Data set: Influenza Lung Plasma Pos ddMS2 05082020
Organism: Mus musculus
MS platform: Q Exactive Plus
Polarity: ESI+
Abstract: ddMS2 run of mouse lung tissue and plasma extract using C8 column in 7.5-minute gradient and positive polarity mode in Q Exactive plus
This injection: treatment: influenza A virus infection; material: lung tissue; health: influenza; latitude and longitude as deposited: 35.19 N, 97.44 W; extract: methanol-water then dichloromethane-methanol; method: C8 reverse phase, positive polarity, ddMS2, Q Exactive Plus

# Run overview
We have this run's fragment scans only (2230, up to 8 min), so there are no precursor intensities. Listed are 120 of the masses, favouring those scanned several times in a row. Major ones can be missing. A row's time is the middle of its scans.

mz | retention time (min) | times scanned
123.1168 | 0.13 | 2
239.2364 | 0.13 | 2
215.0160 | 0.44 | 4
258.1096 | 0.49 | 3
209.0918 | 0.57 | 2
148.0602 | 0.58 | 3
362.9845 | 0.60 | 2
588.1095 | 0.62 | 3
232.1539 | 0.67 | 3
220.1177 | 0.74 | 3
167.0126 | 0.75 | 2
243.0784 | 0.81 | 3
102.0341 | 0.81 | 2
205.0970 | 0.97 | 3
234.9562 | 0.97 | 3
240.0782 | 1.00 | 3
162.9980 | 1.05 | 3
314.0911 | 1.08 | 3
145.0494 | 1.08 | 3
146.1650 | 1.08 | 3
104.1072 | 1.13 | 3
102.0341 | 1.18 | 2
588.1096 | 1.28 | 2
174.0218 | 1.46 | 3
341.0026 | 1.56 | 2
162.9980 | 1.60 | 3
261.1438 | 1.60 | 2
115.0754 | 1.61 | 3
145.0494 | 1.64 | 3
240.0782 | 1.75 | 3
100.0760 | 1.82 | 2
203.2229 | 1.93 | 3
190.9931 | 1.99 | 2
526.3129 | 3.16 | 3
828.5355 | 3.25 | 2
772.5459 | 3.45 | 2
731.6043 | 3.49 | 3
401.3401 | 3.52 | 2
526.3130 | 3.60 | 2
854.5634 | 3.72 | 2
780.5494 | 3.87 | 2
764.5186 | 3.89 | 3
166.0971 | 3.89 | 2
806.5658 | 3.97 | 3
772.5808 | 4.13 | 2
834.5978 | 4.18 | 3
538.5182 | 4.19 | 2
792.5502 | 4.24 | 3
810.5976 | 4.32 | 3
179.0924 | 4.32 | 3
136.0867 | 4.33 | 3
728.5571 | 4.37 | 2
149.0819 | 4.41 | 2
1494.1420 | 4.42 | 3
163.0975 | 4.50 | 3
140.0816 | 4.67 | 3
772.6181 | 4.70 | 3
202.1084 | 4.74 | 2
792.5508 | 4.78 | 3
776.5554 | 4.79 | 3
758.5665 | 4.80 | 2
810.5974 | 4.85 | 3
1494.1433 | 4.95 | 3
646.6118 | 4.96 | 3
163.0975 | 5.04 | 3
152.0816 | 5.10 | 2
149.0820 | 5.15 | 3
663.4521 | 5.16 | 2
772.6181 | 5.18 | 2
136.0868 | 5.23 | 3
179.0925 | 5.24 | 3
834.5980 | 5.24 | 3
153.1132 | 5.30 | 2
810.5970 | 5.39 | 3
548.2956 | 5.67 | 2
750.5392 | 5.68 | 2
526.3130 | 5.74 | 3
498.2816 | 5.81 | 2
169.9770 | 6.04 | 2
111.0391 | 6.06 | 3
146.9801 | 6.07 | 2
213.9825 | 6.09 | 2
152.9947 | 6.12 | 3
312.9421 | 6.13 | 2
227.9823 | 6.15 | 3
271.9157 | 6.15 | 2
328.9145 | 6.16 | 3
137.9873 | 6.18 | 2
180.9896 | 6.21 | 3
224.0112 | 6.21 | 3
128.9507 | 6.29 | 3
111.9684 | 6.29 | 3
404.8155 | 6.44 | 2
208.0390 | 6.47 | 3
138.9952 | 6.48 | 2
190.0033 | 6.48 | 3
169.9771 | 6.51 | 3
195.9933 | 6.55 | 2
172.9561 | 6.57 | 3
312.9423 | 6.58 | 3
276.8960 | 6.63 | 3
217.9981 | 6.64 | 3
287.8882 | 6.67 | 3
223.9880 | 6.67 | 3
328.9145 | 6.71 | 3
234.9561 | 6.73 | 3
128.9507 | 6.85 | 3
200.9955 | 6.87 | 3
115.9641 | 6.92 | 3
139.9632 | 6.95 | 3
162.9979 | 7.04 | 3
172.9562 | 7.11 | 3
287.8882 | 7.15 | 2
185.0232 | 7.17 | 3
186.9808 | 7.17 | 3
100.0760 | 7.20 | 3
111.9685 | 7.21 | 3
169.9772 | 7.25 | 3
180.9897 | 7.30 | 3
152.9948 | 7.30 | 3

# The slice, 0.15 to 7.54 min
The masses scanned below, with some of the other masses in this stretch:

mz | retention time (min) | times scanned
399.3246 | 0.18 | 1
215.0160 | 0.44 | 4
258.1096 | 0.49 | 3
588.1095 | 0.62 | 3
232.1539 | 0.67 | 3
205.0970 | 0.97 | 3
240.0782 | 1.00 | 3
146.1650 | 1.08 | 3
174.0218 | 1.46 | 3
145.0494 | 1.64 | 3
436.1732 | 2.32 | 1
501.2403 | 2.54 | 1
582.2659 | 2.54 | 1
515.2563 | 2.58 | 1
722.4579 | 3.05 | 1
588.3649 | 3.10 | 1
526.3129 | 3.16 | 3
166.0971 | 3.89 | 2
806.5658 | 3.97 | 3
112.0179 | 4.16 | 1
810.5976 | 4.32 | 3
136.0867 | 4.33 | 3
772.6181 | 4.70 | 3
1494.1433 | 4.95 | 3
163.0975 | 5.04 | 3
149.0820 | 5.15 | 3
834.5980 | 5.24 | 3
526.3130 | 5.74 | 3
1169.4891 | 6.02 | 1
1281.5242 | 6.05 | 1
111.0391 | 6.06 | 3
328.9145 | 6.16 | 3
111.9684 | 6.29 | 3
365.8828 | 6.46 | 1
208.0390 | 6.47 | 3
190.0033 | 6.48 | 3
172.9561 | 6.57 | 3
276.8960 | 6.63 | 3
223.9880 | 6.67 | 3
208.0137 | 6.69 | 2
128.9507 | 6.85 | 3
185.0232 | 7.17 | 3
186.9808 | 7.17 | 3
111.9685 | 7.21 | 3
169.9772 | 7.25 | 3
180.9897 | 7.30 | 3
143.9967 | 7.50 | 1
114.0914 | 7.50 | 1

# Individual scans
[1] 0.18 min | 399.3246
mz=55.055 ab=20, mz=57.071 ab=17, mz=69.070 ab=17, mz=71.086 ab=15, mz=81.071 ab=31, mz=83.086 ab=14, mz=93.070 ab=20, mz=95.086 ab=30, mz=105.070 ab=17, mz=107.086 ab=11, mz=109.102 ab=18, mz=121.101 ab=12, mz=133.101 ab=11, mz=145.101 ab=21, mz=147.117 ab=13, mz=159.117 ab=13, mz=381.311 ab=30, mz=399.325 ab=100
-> Low-mass fragments fit 159.117 C12H15+, 145.101 C11H13+, 133.101 C10H13+, 121.101 C9H13+, 109.102 C8H13+, 107.086 C8H11+, 105.070 C8H9+, 95.086 C7H11+, 93.070 C7H9+, 83.086 C6H11+, 81.071 C6H9+, 71.086 C5H11+, 69.070 C5H9+, 57.071 C4H9+, 55.055 C4H7+.

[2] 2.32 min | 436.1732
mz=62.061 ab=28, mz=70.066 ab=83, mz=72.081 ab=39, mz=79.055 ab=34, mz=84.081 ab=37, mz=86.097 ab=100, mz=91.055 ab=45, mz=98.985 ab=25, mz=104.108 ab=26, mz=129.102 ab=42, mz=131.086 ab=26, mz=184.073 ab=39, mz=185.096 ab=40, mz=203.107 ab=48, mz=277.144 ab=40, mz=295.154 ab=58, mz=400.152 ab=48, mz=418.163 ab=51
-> Low-mass fragments fit 131.086 C10H11+, 104.108 C5H14NO+, 91.055 C7H7+, 86.097 C5H12N+, 84.081 C5H10N+, 79.055 C6H7+, 72.081 C4H10N+, 70.066 C4H8N+, 62.061 C2H8NO+.

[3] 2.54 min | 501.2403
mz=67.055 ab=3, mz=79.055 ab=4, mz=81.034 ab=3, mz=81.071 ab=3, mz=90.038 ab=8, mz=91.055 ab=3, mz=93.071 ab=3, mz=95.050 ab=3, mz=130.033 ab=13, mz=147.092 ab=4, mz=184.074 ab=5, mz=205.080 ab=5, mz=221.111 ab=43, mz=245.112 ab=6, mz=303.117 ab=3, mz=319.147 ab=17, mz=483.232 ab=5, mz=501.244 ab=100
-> Neutral losses: H2O to 483.232. Ranked ion formulas (unconfirmed): C27H37N2O5S+, score 0.68. Assuming C27H37N2O5S+: assigned ions: 483.232 C27H35N2O4S+, 319.147 C20H19N2O2+, 303.117 C16H19N2O2S+, 245.112 C14H17N2S+, 221.111 C12H17N2S+, 205.080 C11H13N2S+, 147.092 C9H11N2+, 130.033 C5H8NOS+, 95.050 C6H7O+, 93.071 C7H9+, 91.055 C7H7+, 90.038 C3H8NS+, 81.071 C6H9+, 81.034 C5H5O+, 79.055 C6H7+, 67.055 C5H7+.

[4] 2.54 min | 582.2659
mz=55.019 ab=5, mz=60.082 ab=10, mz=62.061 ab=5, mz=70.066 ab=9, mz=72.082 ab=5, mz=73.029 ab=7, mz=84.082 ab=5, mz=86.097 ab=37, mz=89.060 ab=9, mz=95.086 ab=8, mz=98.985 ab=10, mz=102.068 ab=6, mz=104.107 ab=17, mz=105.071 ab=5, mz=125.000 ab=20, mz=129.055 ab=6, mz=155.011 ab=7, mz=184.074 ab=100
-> Low-mass fragments fit 129.055 C6H9O3+, 105.071 C8H9+, 104.107 C5H14NO+, 95.086 C7H11+, 89.060 C4H9O2+, 86.097 C5H12N+, 84.082 C5H10N+, 73.029 C3H5O2+, 72.082 C4H10N+, 70.066 C4H8N+, 62.061 C2H8NO+, 60.082 C3H10N+, 55.019 C3H3O+. Ranked ion formulas (unconfirmed): C25H45NO12P+, score 0.25.

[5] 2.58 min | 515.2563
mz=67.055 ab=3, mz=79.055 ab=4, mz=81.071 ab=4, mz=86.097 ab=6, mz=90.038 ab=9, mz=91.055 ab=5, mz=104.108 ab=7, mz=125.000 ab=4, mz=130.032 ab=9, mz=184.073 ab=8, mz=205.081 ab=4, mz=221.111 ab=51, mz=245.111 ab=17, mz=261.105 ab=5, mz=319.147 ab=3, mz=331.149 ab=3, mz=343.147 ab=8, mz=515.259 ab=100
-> Low-mass fragments fit 104.108 C5H14NO+, 91.055 C7H7+, 86.097 C5H12N+, 81.071 C6H9+, 79.055 C6H7+, 67.055 C5H7+. Ranked ion formulas (unconfirmed): C28H39N2O5S+, score 0.47.

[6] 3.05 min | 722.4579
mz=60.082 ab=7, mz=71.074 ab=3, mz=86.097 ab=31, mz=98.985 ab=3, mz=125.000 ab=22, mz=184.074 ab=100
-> Likely the lipid PC 28:2;O3 (C36H68NO11P, [M+H]+). (p = 0.70).
Peak formulas, by exact mass: 60.082 C3H10N+ | 86.097 C5H12N+ | 125.000 C2H6O4P+ | 184.074 C5H15NO4P+

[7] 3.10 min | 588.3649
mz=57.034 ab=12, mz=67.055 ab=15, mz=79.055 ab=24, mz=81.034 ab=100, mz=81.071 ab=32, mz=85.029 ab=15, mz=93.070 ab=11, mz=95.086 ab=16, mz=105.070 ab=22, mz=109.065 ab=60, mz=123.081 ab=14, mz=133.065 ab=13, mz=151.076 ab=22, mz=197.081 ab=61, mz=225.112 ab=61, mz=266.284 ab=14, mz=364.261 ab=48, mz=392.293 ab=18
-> Tentative composition C30H55NO8P+. Another ion of the same compound would help confirm this. (p = 0.63).
Peak formulas, by exact mass: 57.034 C3H5O+ | 67.055 C5H7+ | 79.055 C6H7+ | 81.034 C5H5O+ | 81.071 C6H9+ | 85.029 C4H5O2+ | 93.070 C7H9+ | 95.086 C7H11+ | 105.070 C8H9+ | 109.065 C7H9O+ | 123.081 C8H11O+ | 133.065 C9H9O+ | 151.076 C9H11O2+ | 197.081 C10H13O4+ | 225.112 C12H17O4+ | 266.284 C18H36N+ | 364.261 C18H39NO4P+ | 392.293 C20H43NO4P+

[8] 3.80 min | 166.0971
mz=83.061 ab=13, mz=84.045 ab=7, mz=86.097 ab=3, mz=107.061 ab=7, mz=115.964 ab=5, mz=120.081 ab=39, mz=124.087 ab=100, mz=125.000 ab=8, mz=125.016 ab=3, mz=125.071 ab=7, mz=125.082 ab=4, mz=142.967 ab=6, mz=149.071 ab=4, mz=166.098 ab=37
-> Likely formula C8H11N3O ([M+H]+, ion C8H12N3O+). (p = 0.84).
Peak formulas, by exact mass: 83.061 C4H7N2+ | 84.045 C4H6NO+ | 107.061 C6H7N2+ | 124.087 C6H10N3+ | 125.071 C6H9N2O+ | 166.098 precursor

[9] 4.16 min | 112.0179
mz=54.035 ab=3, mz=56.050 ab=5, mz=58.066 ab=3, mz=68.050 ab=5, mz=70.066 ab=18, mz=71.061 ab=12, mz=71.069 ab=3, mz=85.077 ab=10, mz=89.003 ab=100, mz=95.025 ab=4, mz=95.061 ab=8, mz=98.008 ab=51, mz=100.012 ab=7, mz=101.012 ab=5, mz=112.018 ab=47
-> No annotation.

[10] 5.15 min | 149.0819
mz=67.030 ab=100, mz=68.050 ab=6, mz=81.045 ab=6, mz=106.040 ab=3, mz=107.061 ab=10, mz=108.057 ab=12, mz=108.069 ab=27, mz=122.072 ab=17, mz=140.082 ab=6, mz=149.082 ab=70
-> Likely formula C7H8N4 ([M+H]+, ion C7H9N4+). (p = 0.89).
Peak formulas, by exact mass: 67.030 C3H3N2+ | 68.050 C4H6N+ | 81.045 C4H5N2+ | 107.061 C6H7N2+ | 108.057 C5H6N3+ | 108.069 C6H8N2+• | 122.072 C6H8N3+ | 149.082 precursor
Possible structures for C7H8N4 [M+H]+ (probability): (2,6-dimethylpyrimidin-4-yl)cyanamide, Cc1cc(NC#N)nc(C)n1 0.15 | 5,7-dimethyl-[1,2,4]triazolo[1,5-a]pyrimidine, Cc1cc(C)n2ncnc2n1 0.10 | 5,7-dimethyl-[1,2,4]triazolo[4,3-c]pyrimidine, Cc1cc2nncn2c(C)n1 0.05 | 5,7-Dimethyl-[1,2,4]triazolo[4,3-a]pyrimidine, Cc1cc(C)n2cnnc2n1 0.03 | not listed 0.67

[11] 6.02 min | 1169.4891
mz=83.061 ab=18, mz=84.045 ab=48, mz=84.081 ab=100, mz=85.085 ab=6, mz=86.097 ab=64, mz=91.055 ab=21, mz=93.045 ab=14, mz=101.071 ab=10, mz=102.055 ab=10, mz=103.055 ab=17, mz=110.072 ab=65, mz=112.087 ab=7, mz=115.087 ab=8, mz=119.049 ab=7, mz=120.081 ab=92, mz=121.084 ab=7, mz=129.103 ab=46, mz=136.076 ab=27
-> Low-mass fragments fit 129.103 C6H13N2O+, 120.081 C8H10N+, 115.087 C5H11N2O+, 112.087 C5H10N3+, 110.072 C5H8N3+, 103.055 C8H7+, 102.055 C4H8NO2+, 101.071 C4H9N2O+, 93.045 C5H5N2+, 91.055 C7H7+, 86.097 C5H12N+, 84.081 C5H10N+, 84.045 C4H6NO+, 83.061 C4H7N2+.

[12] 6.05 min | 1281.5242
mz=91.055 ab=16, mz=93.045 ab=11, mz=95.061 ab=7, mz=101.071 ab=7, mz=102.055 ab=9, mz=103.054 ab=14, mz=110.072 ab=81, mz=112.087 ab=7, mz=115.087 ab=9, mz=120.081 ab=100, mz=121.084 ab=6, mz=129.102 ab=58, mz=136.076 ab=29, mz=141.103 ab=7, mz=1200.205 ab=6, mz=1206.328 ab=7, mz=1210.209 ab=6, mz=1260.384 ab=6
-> Low-mass fragments fit 120.081 C8H10N+, 115.087 C5H11N2O+, 112.087 C5H10N3+, 110.072 C5H8N3+, 103.054 C8H7+, 102.055 C4H8NO2+, 101.071 C4H9N2O+, 95.061 C5H7N2+, 93.045 C5H5N2+, 91.055 C7H7+.

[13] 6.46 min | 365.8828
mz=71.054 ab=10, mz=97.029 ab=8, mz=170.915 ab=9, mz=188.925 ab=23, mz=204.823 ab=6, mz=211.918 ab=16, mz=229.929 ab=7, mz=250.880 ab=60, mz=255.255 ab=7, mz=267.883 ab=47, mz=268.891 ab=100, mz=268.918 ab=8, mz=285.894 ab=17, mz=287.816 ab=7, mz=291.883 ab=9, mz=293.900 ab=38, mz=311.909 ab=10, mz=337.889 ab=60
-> Likely inorganic or metal-containing ion. (p = 0.80)

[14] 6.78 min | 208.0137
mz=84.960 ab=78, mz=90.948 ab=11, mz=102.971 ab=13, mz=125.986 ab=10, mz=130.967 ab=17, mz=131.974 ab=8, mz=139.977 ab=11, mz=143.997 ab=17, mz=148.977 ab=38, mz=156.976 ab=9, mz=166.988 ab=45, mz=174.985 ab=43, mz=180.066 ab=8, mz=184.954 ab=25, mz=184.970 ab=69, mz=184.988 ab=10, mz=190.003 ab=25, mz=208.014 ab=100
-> Likely inorganic or metal-containing ion. (p = 0.80)

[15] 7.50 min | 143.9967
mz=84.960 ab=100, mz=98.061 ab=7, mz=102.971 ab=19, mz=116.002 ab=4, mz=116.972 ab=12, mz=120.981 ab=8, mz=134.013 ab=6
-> Likely inorganic or metal-containing ion. (p = 0.80)

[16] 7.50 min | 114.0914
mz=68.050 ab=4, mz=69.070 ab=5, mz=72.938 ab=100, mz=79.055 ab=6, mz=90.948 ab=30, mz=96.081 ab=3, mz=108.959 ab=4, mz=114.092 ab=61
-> Tentative composition C6H12NO+. Much of the strong signal is not assigned to this ion.

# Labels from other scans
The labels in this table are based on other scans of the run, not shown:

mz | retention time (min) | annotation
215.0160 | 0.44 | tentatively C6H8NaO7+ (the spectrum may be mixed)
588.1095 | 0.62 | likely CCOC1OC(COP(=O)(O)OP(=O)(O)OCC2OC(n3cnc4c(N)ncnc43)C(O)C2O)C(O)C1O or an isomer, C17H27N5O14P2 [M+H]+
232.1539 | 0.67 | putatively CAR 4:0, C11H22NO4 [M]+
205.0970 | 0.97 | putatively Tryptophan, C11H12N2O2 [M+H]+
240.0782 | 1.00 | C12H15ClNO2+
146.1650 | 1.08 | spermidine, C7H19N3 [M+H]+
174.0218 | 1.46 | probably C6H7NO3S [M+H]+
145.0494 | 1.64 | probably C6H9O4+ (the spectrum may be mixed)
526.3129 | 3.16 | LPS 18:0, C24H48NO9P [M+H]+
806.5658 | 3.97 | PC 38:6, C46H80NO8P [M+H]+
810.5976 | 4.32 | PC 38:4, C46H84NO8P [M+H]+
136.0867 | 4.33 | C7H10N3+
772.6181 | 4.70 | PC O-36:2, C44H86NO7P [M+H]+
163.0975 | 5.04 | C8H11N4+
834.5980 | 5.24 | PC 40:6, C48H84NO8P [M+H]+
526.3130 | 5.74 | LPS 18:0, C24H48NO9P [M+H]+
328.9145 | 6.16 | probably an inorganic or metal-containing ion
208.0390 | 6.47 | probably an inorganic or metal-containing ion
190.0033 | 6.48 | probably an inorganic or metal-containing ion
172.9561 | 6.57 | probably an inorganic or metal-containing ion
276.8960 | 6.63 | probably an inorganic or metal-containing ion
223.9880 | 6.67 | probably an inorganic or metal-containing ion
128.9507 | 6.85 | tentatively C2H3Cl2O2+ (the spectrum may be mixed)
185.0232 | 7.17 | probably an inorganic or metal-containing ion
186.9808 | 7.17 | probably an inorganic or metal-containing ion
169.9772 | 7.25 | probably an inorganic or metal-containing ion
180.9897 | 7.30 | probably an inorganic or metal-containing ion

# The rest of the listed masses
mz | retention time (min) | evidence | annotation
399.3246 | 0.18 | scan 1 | unlabelled
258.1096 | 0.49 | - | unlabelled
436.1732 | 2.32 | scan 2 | unlabelled
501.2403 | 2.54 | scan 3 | unlabelled
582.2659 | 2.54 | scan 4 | unlabelled
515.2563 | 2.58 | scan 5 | unlabelled
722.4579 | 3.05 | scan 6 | likely PC 28:2;O3, C36H68NO11P [M+H]+
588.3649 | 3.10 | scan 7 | tentatively C30H55NO8P+
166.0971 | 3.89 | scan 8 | probably C8H11N3O [M+H]+
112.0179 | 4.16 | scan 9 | unlabelled
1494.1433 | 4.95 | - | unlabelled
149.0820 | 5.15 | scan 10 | probably C7H8N4 [M+H]+
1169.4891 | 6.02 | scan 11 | unlabelled
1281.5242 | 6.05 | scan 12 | unlabelled
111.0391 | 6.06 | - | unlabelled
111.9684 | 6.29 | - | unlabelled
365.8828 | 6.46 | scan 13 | probably an inorganic or metal-containing ion
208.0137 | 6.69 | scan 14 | probably an inorganic or metal-containing ion
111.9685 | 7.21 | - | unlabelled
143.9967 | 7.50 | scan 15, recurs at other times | probably an inorganic or metal-containing ion (perhaps background, or a peak's tail)
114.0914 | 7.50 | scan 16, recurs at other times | tentatively C6H12NO+ (the spectrum may be mixed) (perhaps background, or a peak's tail)